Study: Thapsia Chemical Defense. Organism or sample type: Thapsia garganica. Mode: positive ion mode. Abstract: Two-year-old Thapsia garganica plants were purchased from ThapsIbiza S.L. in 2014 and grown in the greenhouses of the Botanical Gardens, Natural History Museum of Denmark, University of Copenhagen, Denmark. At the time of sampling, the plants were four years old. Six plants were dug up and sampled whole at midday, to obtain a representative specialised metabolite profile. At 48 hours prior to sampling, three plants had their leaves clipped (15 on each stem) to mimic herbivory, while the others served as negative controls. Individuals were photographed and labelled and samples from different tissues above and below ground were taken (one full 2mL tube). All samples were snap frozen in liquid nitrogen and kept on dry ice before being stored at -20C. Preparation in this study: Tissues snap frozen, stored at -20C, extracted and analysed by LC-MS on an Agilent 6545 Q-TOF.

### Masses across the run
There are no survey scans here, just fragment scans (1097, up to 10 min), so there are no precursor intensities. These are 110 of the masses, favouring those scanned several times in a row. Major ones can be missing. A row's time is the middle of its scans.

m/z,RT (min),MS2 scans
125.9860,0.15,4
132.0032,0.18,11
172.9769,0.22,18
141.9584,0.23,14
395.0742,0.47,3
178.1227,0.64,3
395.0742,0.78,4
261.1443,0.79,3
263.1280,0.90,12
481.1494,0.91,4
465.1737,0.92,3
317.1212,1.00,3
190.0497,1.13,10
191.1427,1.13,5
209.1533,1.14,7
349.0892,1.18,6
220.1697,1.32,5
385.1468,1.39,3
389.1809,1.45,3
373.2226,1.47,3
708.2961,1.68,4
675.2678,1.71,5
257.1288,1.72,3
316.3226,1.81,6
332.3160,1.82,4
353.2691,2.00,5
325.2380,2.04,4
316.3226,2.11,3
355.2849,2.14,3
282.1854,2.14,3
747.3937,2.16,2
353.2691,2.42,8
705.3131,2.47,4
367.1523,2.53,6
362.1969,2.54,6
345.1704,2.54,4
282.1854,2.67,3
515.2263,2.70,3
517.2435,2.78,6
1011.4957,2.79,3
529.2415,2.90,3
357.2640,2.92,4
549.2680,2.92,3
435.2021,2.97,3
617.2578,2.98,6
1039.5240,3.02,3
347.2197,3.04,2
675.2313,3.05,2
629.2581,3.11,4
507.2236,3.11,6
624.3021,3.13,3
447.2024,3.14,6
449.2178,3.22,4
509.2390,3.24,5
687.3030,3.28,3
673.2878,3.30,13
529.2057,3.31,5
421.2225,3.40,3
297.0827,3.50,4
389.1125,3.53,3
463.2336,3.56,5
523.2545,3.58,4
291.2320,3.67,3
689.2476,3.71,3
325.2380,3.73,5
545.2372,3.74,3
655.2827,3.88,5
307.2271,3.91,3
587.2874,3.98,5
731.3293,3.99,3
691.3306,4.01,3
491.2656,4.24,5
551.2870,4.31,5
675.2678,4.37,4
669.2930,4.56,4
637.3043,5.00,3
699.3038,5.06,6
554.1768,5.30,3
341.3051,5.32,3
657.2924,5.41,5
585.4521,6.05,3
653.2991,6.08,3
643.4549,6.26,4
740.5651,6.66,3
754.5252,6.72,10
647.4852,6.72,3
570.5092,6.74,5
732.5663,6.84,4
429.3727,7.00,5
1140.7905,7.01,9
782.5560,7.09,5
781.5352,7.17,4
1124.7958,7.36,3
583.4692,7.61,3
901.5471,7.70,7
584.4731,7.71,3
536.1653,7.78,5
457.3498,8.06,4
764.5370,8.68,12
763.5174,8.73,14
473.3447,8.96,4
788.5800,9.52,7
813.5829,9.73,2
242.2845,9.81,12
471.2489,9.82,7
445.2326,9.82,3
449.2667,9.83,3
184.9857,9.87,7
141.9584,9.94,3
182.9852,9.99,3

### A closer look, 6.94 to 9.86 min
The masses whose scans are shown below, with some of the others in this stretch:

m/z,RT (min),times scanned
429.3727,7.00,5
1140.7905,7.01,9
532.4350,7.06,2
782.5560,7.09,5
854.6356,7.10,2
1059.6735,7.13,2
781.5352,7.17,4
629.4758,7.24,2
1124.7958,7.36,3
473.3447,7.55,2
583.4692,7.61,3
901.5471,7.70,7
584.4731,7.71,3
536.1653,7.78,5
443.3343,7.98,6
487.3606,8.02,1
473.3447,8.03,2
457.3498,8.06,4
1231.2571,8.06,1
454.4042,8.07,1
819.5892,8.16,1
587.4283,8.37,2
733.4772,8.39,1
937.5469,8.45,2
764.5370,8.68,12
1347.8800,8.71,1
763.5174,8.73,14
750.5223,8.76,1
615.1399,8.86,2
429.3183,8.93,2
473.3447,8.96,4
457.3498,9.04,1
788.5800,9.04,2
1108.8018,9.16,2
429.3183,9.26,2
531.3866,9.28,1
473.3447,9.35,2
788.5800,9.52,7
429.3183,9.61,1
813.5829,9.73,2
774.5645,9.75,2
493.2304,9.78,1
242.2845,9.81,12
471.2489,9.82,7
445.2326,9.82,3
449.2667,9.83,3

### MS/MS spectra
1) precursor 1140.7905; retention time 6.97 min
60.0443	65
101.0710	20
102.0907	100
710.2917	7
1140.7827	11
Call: By mass alone: 101.0710 C4H9N2O+, 60.0443 C2H6NO+.

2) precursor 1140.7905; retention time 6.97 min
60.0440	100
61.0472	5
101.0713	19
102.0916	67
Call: By mass alone: 102.0916 C5H12NO+, 101.0713 C4H9N2O+, 60.0440 C2H6NO+.

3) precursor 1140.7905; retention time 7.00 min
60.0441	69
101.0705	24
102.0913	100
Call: By mass alone: 101.0705 C4H9N2O+, 60.0441 C2H6NO+.

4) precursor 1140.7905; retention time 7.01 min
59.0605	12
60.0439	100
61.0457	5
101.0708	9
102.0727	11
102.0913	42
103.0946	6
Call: By mass alone: 101.0708 C4H9N2O+, 60.0439 C2H6NO+, 59.0605 C2H7N2+.

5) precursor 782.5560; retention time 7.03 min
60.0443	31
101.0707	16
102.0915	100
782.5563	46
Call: By mass alone: 101.0707 C4H9N2O+, 60.0443 C2H6NO+.

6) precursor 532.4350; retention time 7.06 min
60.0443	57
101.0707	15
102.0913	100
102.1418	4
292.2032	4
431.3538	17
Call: By mass alone: 101.0707 C4H9N2O+, 60.0443 C2H6NO+.

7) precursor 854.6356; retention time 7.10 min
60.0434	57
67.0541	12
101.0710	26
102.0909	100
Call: By mass alone: 101.0710 C4H9N2O+, 67.0541 C5H7+, 60.0434 C2H6NO+.

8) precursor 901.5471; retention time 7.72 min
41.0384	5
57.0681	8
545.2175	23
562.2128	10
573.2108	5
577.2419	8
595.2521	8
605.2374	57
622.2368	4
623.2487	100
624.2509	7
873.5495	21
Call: Ion formula probably C55H73N4O7+. (p = 0.64).
Fragment ions:
41.0384: C3H5+
545.2175: C33H29N4O4+
573.2108: C34H29N4O5+
577.2419: C34H33N4O5+
595.2521: C34H35N4O6+
605.2374: C35H33N4O6+
623.2487: C35H35N4O7+
873.5495: C54H73N4O6+
Structure candidates for C55H72N4O7 [M+H]+, most likely first:
C=Cc1c(C)c2cc3nc(c4c5[nH]c(cc6nc(cc1[nH]2)C(C=O)=C6CC)c(C)c5C(=O)C4(O)C(=O)OC)C(CCC(=O)OCC=C(C)CCCC(C)CCCC(C)CCCC(C)C)C3C, p=0.43
not listed, p=0.57

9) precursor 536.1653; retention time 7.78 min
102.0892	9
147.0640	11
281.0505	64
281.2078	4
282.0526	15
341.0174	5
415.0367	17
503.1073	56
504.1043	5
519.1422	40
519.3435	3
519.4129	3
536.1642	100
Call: Reads as siloxane background ion. (p = 0.95)

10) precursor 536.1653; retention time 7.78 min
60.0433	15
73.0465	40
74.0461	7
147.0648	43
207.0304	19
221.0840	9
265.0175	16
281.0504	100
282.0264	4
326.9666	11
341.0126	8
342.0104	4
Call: Reads as siloxane background ion. (p = 0.95)

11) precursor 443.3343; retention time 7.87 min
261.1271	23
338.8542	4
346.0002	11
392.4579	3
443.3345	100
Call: Ion formula probably C23H48NaO6+. This scan alone may not settle the call.

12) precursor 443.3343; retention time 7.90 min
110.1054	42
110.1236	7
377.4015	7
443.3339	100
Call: Ion formula probably C23H48NaO6+. This scan alone may not settle the call.

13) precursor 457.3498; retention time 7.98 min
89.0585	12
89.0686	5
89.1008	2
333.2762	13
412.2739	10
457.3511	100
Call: Ion formula probably C24H50NaO6+. This scan alone may not settle the call. (p = 0.70).
Fragment ions:
333.2762: C22H37O2+
457.3511: C24H50NaO6+ (precursor)
Structure candidates for C24H50O6 [M+Na]+, most likely first:
CCCCCCCCCCCCCCOCCOCCOCCOCCOCCO, p=0.26
not listed, p=0.74

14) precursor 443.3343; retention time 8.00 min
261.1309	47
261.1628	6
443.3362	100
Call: Ion formula probably C23H48NaO6+. (p = 0.75).
Fragment ions:
261.1309: C10H22NaO6+
443.3362: C23H48NaO6+ (precursor)

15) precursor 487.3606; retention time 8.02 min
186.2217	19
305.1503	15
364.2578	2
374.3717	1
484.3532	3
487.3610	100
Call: Ion formula probably C25H52NaO7+. This scan alone may not settle the call.

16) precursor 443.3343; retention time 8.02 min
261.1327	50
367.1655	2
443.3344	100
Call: Ion formula probably C23H48NaO6+. This scan alone may not settle the call.

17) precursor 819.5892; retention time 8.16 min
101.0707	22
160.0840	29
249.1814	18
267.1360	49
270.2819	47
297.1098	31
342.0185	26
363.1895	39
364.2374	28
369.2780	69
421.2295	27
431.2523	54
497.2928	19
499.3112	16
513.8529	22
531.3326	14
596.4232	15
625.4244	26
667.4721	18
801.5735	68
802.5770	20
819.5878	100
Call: Losses from the precursor: H2O to 801.5735. By mass alone: 101.0707 C4H9N2O+.

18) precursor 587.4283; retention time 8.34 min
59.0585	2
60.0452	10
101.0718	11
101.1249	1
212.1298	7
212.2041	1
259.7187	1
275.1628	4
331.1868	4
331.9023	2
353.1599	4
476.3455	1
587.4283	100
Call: By mass alone: 101.0718 C4H9N2O+, 60.0452 C2H6NO+.

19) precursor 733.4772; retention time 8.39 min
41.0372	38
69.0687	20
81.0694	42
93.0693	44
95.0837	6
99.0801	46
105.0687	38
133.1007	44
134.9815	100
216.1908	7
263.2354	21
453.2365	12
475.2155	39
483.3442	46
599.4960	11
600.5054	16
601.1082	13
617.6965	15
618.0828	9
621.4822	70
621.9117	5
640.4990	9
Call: [M+Na]+ of C40H71O8P; a weak lead is CCCCCC=CCC=CCCCCCCCC(=O)OCC(COP(=O)(O)OC)OC(=O)CCCCCCCC=CCC=CCCCCC or something close to it. This scan alone may not settle the call. (p = 0.58).
Fragment ions:
69.0687: C5H9+
81.0694: C6H9+
93.0693: C7H9+
99.0801: C6H11O+
105.0687: C8H9+
133.1007: C10H13+
134.9815: CH5NaO4P+

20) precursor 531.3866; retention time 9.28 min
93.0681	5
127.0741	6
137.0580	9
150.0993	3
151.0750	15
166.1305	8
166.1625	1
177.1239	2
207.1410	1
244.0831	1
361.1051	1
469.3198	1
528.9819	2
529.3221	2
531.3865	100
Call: Ion C27H56NaO8+, likely [M+Na]+ of C27H56O8; structure open. Another ion of the same compound would help confirm this. (p = 0.91).
Fragment ions:
127.0741: C7H11O2+
151.0750: C9H11O2+
531.3865: C27H56NaO8+ (precursor)

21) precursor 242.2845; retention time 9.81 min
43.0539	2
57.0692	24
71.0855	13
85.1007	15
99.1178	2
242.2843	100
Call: Composition C16H36N+; not identified further. (p = 1.00). Class: Organonitrogen compounds.
Fragment ions:
43.0539: C3H7+
57.0692: C4H9+
71.0855: C5H11+
85.1007: C6H13+
242.2843: C16H36N+ (precursor)

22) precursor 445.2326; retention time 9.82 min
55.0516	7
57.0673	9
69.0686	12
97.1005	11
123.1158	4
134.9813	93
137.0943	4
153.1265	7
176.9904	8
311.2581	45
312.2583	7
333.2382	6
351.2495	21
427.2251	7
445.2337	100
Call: Ion C20H39NaO7P+, likely [M+Na]+ of C20H39O7P; structure open. (p = 0.95). Class: Glycerophospholipids.
Fragment ions:
69.0686: C5H9+
97.1005: C7H13+
123.1158: C9H15+
134.9813: CH5NaO4P+
137.0943: C7H14NaO+
153.1265: C10H17O+
311.2581: C19H35O3+
333.2382: C19H34NaO3+
351.2495: C19H36NaO4+
445.2337: C20H39NaO7P+ (precursor)
Structure candidates for C20H39O7P [M+Na]+, most likely first:
CCCCCCC=CCCCCCCCC(=O)OCC(O)COP(=O)(O)OC (in silico), p=0.21
not listed, p=0.79

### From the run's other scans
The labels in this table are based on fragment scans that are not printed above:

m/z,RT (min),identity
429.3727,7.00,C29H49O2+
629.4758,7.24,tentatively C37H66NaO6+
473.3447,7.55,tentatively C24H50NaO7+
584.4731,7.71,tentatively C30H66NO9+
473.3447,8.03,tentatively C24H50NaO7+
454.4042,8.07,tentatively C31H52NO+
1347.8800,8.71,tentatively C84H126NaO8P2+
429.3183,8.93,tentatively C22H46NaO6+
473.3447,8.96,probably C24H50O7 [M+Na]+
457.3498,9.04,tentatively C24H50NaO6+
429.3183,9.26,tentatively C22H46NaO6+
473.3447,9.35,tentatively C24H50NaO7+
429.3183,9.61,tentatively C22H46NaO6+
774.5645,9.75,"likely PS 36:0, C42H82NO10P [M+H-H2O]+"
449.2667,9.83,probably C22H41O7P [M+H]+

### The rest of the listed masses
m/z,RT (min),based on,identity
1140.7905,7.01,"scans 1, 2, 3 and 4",not assigned
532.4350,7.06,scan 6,not assigned
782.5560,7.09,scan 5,not assigned
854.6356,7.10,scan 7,not assigned
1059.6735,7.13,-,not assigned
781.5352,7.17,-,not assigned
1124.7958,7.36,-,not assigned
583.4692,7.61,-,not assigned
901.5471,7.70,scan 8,tentatively C55H73N4O7+
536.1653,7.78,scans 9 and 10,probably a siloxane background ion
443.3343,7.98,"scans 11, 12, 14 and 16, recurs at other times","tentatively C23H48NaO6+ (perhaps background, or a peak's tail)"
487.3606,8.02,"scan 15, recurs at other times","tentatively C25H52NaO7+ (perhaps background, or a peak's tail)"
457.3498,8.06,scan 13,tentatively C24H50NaO6+
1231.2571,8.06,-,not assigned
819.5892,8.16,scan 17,not assigned
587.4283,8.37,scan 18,not assigned
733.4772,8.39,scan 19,"tentatively CCCCCC=CCC=CCCCCCCCC(=O)OCC(COP(=O)(O)OC)OC(=O)CCCCCCCC=CCC=CCCCCC or an isomer, C40H71O8P [M+Na]+"
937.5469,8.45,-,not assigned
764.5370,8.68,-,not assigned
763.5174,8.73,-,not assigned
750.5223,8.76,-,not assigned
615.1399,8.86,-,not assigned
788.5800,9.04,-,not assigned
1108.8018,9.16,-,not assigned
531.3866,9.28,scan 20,probably C27H56O8 [M+Na]+
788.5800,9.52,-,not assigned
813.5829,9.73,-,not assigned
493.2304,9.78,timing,probably [M+2Na-H]+ of the molecule that gives 449.2667 (C22H41O7P)
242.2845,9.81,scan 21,C16H36N+
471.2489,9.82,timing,probably [M+Na]+ of the molecule that gives 449.2667 (C22H41O7P)
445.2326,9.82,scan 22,probably C20H39O7P [M+Na]+

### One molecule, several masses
- At 9.83 min, 3 masses probably come from one molecule, C22H41O7P: 449.2667 [M+H]+, 471.2489 [M+Na]+ and 493.2304 [M+2Na-H]+.